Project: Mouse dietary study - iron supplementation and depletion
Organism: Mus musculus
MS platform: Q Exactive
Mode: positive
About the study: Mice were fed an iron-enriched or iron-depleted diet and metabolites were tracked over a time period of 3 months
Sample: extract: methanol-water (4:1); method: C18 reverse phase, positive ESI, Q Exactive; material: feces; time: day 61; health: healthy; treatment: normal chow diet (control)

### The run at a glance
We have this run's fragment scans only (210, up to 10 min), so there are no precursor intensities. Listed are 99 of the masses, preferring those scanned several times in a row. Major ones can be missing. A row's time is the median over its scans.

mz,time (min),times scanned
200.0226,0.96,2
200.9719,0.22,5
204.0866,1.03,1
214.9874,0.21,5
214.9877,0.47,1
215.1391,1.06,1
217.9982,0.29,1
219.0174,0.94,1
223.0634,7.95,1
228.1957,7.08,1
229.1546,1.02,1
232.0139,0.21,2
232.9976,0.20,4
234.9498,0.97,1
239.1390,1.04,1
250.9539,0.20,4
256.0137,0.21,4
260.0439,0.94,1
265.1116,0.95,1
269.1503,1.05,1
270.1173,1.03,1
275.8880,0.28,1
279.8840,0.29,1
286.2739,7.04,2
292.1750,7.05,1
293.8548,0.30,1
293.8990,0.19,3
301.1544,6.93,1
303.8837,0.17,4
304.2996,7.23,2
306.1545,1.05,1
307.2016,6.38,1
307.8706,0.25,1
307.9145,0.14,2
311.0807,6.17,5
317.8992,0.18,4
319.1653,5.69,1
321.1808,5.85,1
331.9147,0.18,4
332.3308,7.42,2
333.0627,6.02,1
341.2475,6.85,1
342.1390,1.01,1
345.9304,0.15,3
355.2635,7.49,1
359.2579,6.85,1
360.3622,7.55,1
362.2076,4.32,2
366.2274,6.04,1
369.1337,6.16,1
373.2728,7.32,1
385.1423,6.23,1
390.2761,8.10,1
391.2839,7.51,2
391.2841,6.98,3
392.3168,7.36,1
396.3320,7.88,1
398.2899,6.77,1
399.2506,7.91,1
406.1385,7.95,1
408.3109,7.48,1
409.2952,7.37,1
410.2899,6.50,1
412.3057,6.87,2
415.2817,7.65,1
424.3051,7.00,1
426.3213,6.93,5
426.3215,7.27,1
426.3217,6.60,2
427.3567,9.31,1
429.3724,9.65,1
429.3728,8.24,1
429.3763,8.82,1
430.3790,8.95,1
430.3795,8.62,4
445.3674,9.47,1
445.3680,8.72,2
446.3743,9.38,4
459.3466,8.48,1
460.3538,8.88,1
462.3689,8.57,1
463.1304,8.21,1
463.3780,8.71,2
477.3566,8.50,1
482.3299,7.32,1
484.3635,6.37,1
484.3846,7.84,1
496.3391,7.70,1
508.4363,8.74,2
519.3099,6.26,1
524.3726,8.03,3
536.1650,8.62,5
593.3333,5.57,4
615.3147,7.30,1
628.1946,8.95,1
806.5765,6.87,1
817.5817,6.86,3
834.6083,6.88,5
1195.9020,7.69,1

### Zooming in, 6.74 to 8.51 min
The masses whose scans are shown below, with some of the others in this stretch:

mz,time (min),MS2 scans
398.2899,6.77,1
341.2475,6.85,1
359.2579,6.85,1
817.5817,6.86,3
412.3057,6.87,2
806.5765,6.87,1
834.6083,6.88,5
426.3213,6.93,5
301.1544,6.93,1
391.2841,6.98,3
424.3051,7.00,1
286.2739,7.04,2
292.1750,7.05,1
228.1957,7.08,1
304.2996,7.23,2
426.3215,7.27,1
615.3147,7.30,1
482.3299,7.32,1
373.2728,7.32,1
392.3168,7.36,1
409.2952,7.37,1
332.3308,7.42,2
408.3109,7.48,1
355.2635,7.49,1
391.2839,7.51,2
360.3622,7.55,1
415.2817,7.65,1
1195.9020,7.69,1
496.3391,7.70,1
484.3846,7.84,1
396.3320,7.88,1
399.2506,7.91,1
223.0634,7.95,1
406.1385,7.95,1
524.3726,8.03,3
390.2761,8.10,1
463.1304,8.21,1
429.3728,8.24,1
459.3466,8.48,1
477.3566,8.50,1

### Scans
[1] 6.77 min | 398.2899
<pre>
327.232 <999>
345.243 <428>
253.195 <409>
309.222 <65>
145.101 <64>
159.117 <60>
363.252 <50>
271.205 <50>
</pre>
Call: Ion C22H40NO5+, likely [M+NH4]+ of C22H36O5; structure open.
Peak assignments:
145.101 C11H13+
159.117 C12H15+
253.195 C19H25+
271.205 C19H27O+
309.222 C22H29O+
327.232 C22H31O2+
345.243 C22H33O3+ (2 H2O + NH3 lost)
Structure candidates for C22H36O5 [M+NH4]+, most likely first:
Bisnorcholic acid, CC(C(=O)O)C1CCC2C3C(O)CC4CC(O)CCC4(C)C3CC(O)C12C (0.40)
Dinoravicholic acid, CC(C(=O)O)C1C(O)CC2C3C(O)CC4CC(O)CCC4(C)C3CCC21C (0.08)
Dinorhyocholic acid, CC(C(=O)O)C1CCC2C3C(O)C(O)C4CC(O)CCC4(C)C3CCC12C (0.05)
other (0.47)

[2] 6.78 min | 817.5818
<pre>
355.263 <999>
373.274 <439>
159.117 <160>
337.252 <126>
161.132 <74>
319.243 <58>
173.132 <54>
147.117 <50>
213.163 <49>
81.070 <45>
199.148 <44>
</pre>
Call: The ion is C48H81O10+. Class: Steroids and steroid derivatives.
Peak assignments:
81.070 C6H9+
147.117 C11H15+
159.117 C12H15+
161.132 C12H17+
173.132 C13H17+
199.148 C15H19+
319.243 C24H31+
337.252 C24H33O+
355.263 C24H35O2+
373.274 C24H37O3+

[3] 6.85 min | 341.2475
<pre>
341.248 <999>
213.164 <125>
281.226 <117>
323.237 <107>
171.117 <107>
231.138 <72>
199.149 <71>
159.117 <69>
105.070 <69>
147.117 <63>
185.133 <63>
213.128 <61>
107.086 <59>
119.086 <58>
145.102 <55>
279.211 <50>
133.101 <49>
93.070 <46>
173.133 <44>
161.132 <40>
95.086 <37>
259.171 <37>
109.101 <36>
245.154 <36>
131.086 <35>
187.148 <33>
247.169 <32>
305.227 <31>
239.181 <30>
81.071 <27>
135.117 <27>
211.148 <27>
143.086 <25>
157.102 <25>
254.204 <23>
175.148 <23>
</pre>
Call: The ion is C23H33O2+.
Peak assignments:
81.071 C6H9+
93.070 C7H9+
95.086 C7H11+
105.070 C8H9+
107.086 C8H11+
109.101 C8H13+
119.086 C9H11+
131.086 C10H11+
133.101 C10H13+
135.117 C10H15+
143.086 C11H11+
145.102 C11H13+
147.117 C11H15+
157.102 C12H13+
159.117 C12H15+
161.132 C12H17+
171.117 C13H15+
173.133 C13H17+
175.148 C13H19+
185.133 C14H17+
187.148 C14H19+
199.149 C15H19+
211.148 C16H19+
213.128 C15H17O+
213.164 C16H21+
231.138 C15H19O2+
239.181 C18H23+
245.154 C16H21O2+ (C7H12 lost)
247.169 C16H23O2+ (C7H10 lost)
254.204 C19H26+•
259.171 C17H23O2+ (C6H10 lost)
279.211 C21H27+ (C2H6O2 lost)
281.226 C21H29+ (C2H4O2 lost)
305.227 C23H29+ (2 H2O lost)
323.237 C23H31O+ (H2O lost)
341.248 C23H33O2+ (precursor)

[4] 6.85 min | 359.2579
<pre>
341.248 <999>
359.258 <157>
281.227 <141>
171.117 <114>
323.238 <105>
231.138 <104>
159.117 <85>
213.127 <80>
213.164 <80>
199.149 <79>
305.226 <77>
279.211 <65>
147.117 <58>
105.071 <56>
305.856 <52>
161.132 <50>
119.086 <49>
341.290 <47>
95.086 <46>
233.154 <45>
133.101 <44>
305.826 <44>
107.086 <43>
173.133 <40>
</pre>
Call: The ion is C23H35O3+.
Peak assignments:
95.086 C7H11+
105.071 C8H9+
107.086 C8H11+
119.086 C9H11+
133.101 C10H13+
147.117 C11H15+
159.117 C12H15+
161.132 C12H17+
171.117 C13H15+
173.133 C13H17+
199.149 C15H19+
213.127 C15H17O+
213.164 C16H21+
231.138 C15H19O2+
233.154 C15H21O2+
279.211 C21H27+
281.227 C21H29+ (C2H6O3 lost)
305.226 C23H29+ (3 H2O lost)
323.238 C23H31O+ (2 H2O lost)
341.248 C23H33O2+ (H2O lost)
359.258 C23H35O3+ (precursor)

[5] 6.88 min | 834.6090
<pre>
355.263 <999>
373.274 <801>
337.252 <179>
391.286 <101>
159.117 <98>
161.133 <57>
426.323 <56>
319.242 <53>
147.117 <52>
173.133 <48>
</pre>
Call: Tentatively Muricholic acid, CC(CCC(=O)O)C1CCC2C3C(O)C(O)C4CC(O)CCC4(C)C3CCC12C (C24H40O5, [2M+NH4]+). Class: Steroids and steroid derivatives. This ion alone may not settle the call.
Peak assignments:
147.117 C11H15+
159.117 C12H15+
161.133 C12H17+
173.133 C13H17+
319.242 C24H31+
337.252 C24H33O+
355.263 C24H35O2+
373.274 C24H37O3+
391.286 C24H39O4+
426.323 C24H44NO5+

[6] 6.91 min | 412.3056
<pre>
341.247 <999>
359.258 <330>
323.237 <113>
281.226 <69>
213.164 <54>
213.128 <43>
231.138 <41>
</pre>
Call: Tentatively Norcholic acid, CC(CC(=O)O)C1CCC2C3C(O)CC4CC(O)CCC4(C)C3CC(O)C12C (C23H38O5, [M+NH4]+).
Peak assignments:
213.128 C15H17O+
213.164 C16H21+
281.226 C21H29+
323.237 C23H31O+
341.247 C23H33O2+
359.258 C23H35O3+ (2 H2O + NH3 lost)
Structure candidates for C23H38O5 [M+NH4]+, most likely first:
Norcholic acid, CC(CC(=O)O)C1CCC2C3C(O)CC4CC(O)CCC4(C)C3CC(O)C12C (0.53)
CC(CCC(=O)O)C1CCC2C1C(O)CC1C2C(O)CC2CC(O)CCC21C (0.08)
CC(CCC(=O)O)C1CCC2C3C(O)CC4CC(O)CCC4C3CC(O)C12C (0.05)
Noravicholic acid, CC(CC(=O)O)C1C(O)CC2C3C(O)CC4CC(O)CCC4(C)C3CCC21C (0.04)
CC(CCC(=O)O)C1C(O)CC2C1CCC1C2C(O)CC2CC(O)CCC21C (0.04)
other (0.26)

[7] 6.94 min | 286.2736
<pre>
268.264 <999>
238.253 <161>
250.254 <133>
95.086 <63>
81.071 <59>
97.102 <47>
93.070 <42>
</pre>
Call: Ion C17H36NO2+, likely [M+H]+ of C17H35NO2; structure open.
Peak assignments:
81.071 C6H9+
93.070 C7H9+
95.086 C7H11+
97.102 C7H13+
238.253 C16H32N+ (CH4O2 lost)
250.254 C17H32N+ (2 H2O lost)
268.264 C17H34NO+ (H2O lost)

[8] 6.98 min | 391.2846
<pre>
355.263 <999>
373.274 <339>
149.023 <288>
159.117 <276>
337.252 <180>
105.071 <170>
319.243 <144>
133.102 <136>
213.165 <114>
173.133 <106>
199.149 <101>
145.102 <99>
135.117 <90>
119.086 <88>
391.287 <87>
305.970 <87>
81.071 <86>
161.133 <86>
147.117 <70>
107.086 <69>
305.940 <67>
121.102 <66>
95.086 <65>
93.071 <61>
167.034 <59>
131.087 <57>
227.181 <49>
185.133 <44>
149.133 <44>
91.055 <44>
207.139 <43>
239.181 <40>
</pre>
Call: The ion is C24H39O4+.
Peak assignments:
81.071 C6H9+
91.055 C7H7+
93.071 C7H9+
95.086 C7H11+
105.071 C8H9+
107.086 C8H11+
119.086 C9H11+
121.102 C9H13+
131.087 C10H11+
133.102 C10H13+
135.117 C10H15+
145.102 C11H13+
147.117 C11H15+
149.023 C8H5O3+
149.133 C11H17+
159.117 C12H15+
161.133 C12H17+
167.034 C8H7O4+
173.133 C13H17+
185.133 C14H17+
199.149 C15H19+
207.139 C13H19O2+
213.165 C16H21+
319.243 C24H31+
337.252 C24H33O+ (3 H2O lost)
355.263 C24H35O2+ (2 H2O lost)
373.274 C24H37O3+ (H2O lost)
391.287 C24H39O4+ (precursor)

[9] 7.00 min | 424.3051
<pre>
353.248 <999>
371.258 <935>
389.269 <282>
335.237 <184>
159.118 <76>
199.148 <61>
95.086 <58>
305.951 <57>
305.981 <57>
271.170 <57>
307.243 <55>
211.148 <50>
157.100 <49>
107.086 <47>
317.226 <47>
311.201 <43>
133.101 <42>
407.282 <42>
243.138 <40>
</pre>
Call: Likely CC(CCC(=O)O)C1CCC2C3C(=O)C(O)C4CC(O)CCC4(C)C3CCC12C or a close isomer (C24H38O5, [M+NH4]+).
Peak assignments:
95.086 C7H11+
107.086 C8H11+
133.101 C10H13+
159.118 C12H15+
199.148 C15H19+
211.148 C16H19+
307.243 C23H31+
311.201 C21H27O2+
335.237 C24H31O+
353.248 C24H33O2+
371.258 C24H35O3+ (2 H2O + NH3 lost)
389.269 C24H37O4+ (H2O + NH3 lost)
407.282 C24H39O5+ (NH3 lost)
Structure candidates for C24H38O5 [M+NH4]+, most likely first:
CC(CCC(=O)O)C1CCC2C3C(=O)C(O)C4CC(O)CCC4(C)C3CCC12C (0.14)
other (0.86)

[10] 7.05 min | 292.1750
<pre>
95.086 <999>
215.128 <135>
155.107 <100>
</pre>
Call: The ion is C13H26NO6+.
Peak assignments:
95.086 C7H11+
155.107 C9H15O2+
215.128 C11H19O4+ (C2H7NO2 lost)

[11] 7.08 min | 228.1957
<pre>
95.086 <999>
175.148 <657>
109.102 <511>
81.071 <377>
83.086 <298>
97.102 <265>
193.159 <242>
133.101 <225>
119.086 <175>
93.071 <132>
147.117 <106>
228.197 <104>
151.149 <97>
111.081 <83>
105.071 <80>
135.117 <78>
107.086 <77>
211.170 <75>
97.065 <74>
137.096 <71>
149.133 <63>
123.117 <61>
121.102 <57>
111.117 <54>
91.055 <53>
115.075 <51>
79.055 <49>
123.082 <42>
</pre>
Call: The ion is C13H26NO2+.
Peak assignments:
79.055 C6H7+
81.071 C6H9+
83.086 C6H11+
91.055 C7H7+
93.071 C7H9+
95.086 C7H11+
97.065 C6H9O+
97.102 C7H13+
105.071 C8H9+
107.086 C8H11+
109.102 C8H13+
111.081 C7H11O+
111.117 C8H15+
115.075 C6H11O2+
119.086 C9H11+
121.102 C9H13+
123.082 C8H11O+
123.117 C9H15+
133.101 C10H13+
135.117 C10H15+
147.117 C11H15+
149.133 C11H17+
151.149 C11H19+ (C2H7NO2 lost)
175.148 C13H19+ (2 H2O + NH3 lost)
193.159 C13H21O+ (H2O + NH3 lost)
211.170 C13H23O2+ (NH3 lost)
228.197 C13H26NO2+ (precursor)

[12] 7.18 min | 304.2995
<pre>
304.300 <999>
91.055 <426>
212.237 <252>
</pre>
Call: Benzododecinium, CCCCCCCCCCCC[N+](C)(C)Cc1ccccc1 or a close isomer (C21H38N, [M]+).
Peak assignments:
91.055 C7H7+
212.237 C14H30N+ (C7H8 lost)
304.300 C21H38N+ (precursor)

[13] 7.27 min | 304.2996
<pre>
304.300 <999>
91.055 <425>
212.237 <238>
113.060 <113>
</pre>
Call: Benzododecinium, CCCCCCCCCCCC[N+](C)(C)Cc1ccccc1 or a close isomer (C21H38N, [M]+).
Peak assignments:
91.055 C7H7+
212.237 C14H30N+ (C7H8 lost)
304.300 C21H38N+ (precursor)

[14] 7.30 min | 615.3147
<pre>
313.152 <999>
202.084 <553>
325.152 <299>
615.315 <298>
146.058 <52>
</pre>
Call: [M+Na]+ of C33H44N4O6, probably Urobilinogen, CCC1=C(C)C(Cc2[nH]c(Cc3[nH]c(CC4NC(=O)C(C)=C4CC)c(C)c3CCC(=O)O)c(CCC(=O)O)c2C)NC1=O.
Peak assignments:
146.058 C7H9NNaO+
202.084 C10H13NNaO2+
615.315 C33H44N4NaO6+ (precursor)
Structure candidates for C33H44N4O6 [M+Na]+, most likely first:
Urobilinogen, CCC1=C(C)C(Cc2[nH]c(Cc3[nH]c(CC4NC(=O)C(C)=C4CC)c(C)c3CCC(=O)O)c(CCC(=O)O)c2C)NC1=O (0.74)
CCC1=C(C)C(Cc2[nH]c(Cc3[nH]c(CC4NC(=O)C(CC)=C4C)c(C)c3CCC(=O)O)c(CCC(=O)O)c2C)NC1=O (0.08)
other (0.18)

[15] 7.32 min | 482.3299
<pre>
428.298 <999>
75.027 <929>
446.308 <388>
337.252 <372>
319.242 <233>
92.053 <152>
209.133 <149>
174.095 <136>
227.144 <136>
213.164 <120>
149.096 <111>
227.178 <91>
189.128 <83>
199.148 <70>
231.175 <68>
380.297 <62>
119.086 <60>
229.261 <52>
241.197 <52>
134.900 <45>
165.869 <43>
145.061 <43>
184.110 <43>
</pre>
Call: Ion C27H48NO4S+, likely [M+H]+ of C27H47NO4S; structure open.
Peak assignments:
75.027 C3H7S+
92.053 C3H10NS+
119.086 C9H11+
149.096 C10H13O+
174.095 C8H16NOS+
189.128 C13H17O+
209.133 C16H17+
213.164 C16H21+
227.144 C16H19O+
231.175 C16H23O+
337.252 C24H33O+
380.297 C26H38NO+
428.298 C27H42NOS+ (3 H2O lost)
446.308 C27H44NO2S+ (2 H2O lost)
Structure candidates for C27H47NO4S [M+H]+, most likely first:
CSCCNC(=O)CCC(C)C1CCC2C3C(O)CC4CC(O)CCC4(C)C3CC(O)C12C (0.45)
CSCCNC(=O)CCC(C)C1CCC2C3C(O)C(O)C4CC(O)CCC4(C)C3CCC12C (0.14)
CSCCNC(=O)CCC(C)C1C(O)CC2C3C(O)CC4CC(O)CCC4(C)C3CCC21C (in silico) (0.03)
other (0.38)

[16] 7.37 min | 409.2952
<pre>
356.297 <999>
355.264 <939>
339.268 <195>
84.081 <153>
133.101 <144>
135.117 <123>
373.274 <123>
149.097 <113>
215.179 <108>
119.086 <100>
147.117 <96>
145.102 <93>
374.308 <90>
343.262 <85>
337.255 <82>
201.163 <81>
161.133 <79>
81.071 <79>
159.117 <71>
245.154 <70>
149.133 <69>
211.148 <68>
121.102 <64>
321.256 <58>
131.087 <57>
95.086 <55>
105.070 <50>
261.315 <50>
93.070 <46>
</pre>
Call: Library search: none. Formula: undetermined. Mass differences fit 3 H2O to 355.264. By mass alone: 161.133 C12H17+, 159.117 C12H15+, 149.133 C11H17+, 149.097 C10H13O+, 147.117 C11H15+, 145.102 C11H13+, 135.117 C10H15+, 133.101 C10H13+, 131.087 C10H11+, 121.102 C9H13+, 119.086 C9H11+, 105.070 C8H9+, 95.086 C7H11+, 84.081 C5H10N+, 81.071 C6H9+.

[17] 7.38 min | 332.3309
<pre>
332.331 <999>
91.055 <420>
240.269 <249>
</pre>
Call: Benzyl-dimethyl-tetradecylammonium, CCCCCCCCCCCCCC[N+](C)(C)Cc1ccccc1 or a close isomer (C23H42N, [M]+).
Peak assignments:
91.055 C7H7+
240.269 C16H34N+ (C7H8 lost)
332.331 C23H42N+ (precursor)

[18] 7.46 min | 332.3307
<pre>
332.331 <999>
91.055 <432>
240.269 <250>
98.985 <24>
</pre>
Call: Tentatively Benzyl-dimethyl-tetradecylammonium, CCCCCCCCCCCCCC[N+](C)(C)Cc1ccccc1 or a related isomer (C23H42N, [M]+). Class: Benzene and substituted derivatives.
Peak assignments:
91.055 C7H7+
240.269 C16H34N+ (C7H8 lost)
332.331 C23H42N+ (precursor)

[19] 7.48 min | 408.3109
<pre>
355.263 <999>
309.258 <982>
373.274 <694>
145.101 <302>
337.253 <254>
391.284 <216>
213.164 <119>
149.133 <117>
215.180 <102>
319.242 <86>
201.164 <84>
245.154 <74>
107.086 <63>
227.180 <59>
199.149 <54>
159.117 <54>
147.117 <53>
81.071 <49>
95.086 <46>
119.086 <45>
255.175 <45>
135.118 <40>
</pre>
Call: Tentative: 12-Ketolithocholic acid (C24H38O4, [M+NH4]+), CC(CCC(=O)O)C1CCC2C3CCC4CC(O)CCC4(C)C3CC(=O)C12C, or a close isomer.
Peak assignments:
81.071 C6H9+
95.086 C7H11+
107.086 C8H11+
119.086 C9H11+
135.118 C10H15+
145.101 C11H13+
147.117 C11H15+
149.133 C11H17+
159.117 C12H15+
199.149 C15H19+
201.164 C15H21+
213.164 C16H21+
215.180 C16H23+
309.258 C23H33+
337.253 C24H33O+
355.263 C24H35O2+ (2 H2O + NH3 lost)
373.274 C24H37O3+ (H2O + NH3 lost)
391.284 C24H39O4+ (NH3 lost)

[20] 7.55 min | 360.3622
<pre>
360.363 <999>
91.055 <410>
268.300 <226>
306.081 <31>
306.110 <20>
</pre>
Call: The ion is C25H46N+. Class: Benzene and substituted derivatives.
Peak assignments:
91.055 C7H7+
268.300 C18H38N+ (C7H8 lost)
360.363 C25H46N+ (precursor)

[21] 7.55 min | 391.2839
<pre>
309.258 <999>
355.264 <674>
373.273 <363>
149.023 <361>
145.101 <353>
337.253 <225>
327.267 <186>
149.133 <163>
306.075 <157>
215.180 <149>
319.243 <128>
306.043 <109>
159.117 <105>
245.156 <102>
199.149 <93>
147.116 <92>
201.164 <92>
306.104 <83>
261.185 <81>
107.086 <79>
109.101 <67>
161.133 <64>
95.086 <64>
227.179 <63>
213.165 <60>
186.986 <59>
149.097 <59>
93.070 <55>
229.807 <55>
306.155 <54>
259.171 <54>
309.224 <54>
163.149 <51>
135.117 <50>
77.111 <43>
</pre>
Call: Appears at about the same time as scan 19, and the two masses fit one molecule, C24H38O4, as [M+NH4]+ there and [M+H]+ here. 12-Ketolithocholic acid, C24H38O4, [M+H]+, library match (level 2). SMILES CC(CCC(=O)O)C1CCC2C3CCC4CC(O)CCC4(C)C3CC(=O)C12C.
Peak assignments:
95.086 C7H11+
107.086 C8H11+
109.101 C8H13+
145.101 C11H13+
147.116 C11H15+
149.023 C8H5O3+
149.133 C11H17+
159.117 C12H15+
161.133 C12H17+
163.149 C12H19+
199.149 C15H19+
201.164 C15H21+
213.165 C16H21+
215.180 C16H23+
261.185 C17H25O2+
309.258 C23H33+
319.243 C24H31+
337.253 C24H33O+ (3 H2O lost)
355.264 C24H35O2+ (2 H2O lost)
373.273 C24H37O3+ (H2O lost)

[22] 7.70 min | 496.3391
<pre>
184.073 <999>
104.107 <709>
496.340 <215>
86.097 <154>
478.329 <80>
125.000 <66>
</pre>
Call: LPC 16:0, C24H50NO7P, [M+H]+; lysophosphatidylcholine by its class-specific fragments.
Peak assignments:
86.097 C5H12N+
104.107 C5H14NO+
125.000 C2H6O4P+
184.073 C5H15NO4P+
478.329 C24H49NO6P+ (H2O lost)
496.340 C24H51NO7P+ (precursor)

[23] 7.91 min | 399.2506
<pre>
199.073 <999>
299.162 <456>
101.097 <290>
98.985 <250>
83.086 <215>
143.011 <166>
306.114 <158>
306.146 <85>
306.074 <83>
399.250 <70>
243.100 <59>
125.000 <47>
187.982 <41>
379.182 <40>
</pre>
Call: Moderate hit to Tri(butoxyethyl)phosphate, CCCCOCCOP(=O)(OCCOCCCC)OCCOCCCC; C18H39O7P as [M+H]+. The formula is firmer than the structure.
Peak assignments:
83.086 C6H11+
98.985 H4O4P+
101.097 C6H13O+
125.000 C2H6O4P+
143.011 C2H8O5P+
199.073 C6H16O5P+
243.100 C8H20O6P+
299.162 C12H28O6P+
399.250 C18H40O7P+ (precursor)

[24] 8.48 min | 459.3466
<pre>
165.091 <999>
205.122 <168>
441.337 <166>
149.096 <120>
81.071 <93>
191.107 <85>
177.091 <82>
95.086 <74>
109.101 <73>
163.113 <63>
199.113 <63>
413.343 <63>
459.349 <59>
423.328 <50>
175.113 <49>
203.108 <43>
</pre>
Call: The ion is C29H47O4+. Class: Prenol lipids.
Peak assignments:
81.071 C6H9+
95.086 C7H11+
109.101 C8H13+
149.096 C10H13O+
163.113 C11H15O+
165.091 C10H13O2+
175.113 C12H15O+
177.091 C11H13O2+
191.107 C12H15O2+
199.113 C14H15O+
203.108 C13H15O2+
205.122 C13H17O2+
413.343 C28H45O2+ (CH2O2 lost)
423.328 C29H43O2+ (2 H2O lost)
441.337 C29H45O3+ (H2O lost)
459.349 C29H47O4+ (precursor)

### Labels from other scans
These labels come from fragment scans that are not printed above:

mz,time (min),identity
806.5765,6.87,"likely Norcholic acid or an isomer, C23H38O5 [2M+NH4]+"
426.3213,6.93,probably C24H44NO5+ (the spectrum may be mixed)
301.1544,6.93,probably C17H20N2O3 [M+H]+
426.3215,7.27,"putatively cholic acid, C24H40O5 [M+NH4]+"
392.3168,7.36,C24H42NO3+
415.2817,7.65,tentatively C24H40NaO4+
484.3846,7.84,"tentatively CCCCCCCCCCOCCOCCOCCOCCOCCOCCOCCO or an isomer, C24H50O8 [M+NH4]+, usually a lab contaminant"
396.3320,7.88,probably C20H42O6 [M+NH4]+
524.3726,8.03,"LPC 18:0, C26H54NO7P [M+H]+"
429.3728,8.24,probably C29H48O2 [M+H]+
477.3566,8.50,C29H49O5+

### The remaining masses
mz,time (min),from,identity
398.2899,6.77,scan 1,probably C22H36O5 [M+NH4]+
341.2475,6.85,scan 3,C23H33O2+
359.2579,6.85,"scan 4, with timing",probably [M+H-2H2O]+ of the molecule that gives 806.5765 (likely Norcholic acid or an isomer)
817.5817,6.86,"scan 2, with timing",probably [2M+H]+ of the molecule that gives 834.6083 (tentatively Muricholic acid)
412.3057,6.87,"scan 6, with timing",probably [M+NH4]+ of the molecule that gives 806.5765 (likely Norcholic acid or an isomer)
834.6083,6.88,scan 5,"tentatively Muricholic acid, C24H40O5 [2M+NH4]+"
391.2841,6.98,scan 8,C24H39O4+
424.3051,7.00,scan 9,"likely CC(CCC(=O)O)C1CCC2C3C(=O)C(O)C4CC(O)CCC4(C)C3CCC12C or an isomer, C24H38O5 [M+NH4]+"
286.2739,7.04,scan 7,probably C17H35NO2 [M+H]+
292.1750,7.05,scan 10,C13H26NO6+
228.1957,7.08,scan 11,C13H26NO2+
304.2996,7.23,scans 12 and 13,"Benzododecinium or an isomer, C21H38N [M]+, usually a lab contaminant"
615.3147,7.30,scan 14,"likely Urobilinogen, C33H44N4O6 [M+Na]+"
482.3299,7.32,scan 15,probably C27H47NO4S [M+H]+
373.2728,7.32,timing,probably [M+H-2H2O]+ of the molecule that gives 426.3215 (putatively cholic acid)
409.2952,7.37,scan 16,unknown
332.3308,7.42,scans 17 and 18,"Benzyl-dimethyl-tetradecylammonium or an isomer, C23H42N [M]+, usually a lab contaminant"
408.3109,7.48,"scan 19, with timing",probably [M+NH4]+ of the molecule that gives 391.2839 (putatively 12-Ketolithocholic acid)
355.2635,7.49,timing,probably [M+H-2H2O]+ of the molecule that gives 391.2839 (putatively 12-Ketolithocholic acid)
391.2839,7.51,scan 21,"putatively 12-Ketolithocholic acid, C24H38O4 [M+H]+"
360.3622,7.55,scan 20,C25H46N+
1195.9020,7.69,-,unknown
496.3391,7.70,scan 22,"LPC 16:0, C24H50NO7P [M+H]+"
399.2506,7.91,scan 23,"tentatively Tri(butoxyethyl)phosphate or an isomer, C18H39O7P [M+H]+, usually a lab contaminant"
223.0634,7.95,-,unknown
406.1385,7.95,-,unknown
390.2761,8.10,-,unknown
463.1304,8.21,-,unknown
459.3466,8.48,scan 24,C29H47O4+

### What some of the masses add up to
- At 6.87 min, 3 masses probably come from one molecule, likely Norcholic acid or an isomer (C23H38O5): 806.5765 [2M+NH4]+, 412.3057 [M+NH4]+ and 359.2579 [M+H-2H2O]+.
- At 6.88 min, 2 masses probably come from one molecule, tentatively Muricholic acid (C24H40O5): 834.6083 [2M+NH4]+ and 817.5817 [2M+H]+.
- At 7.27 min, 2 masses probably come from one molecule, putatively cholic acid (C24H40O5): 426.3215 [M+NH4]+ and 373.2728 [M+H-2H2O]+.
- At 7.51 min, 3 masses probably come from one molecule, putatively 12-Ketolithocholic acid (C24H38O4): 391.2839 [M+H]+, 408.3109 [M+NH4]+ and 355.2635 [M+H-2H2O]+.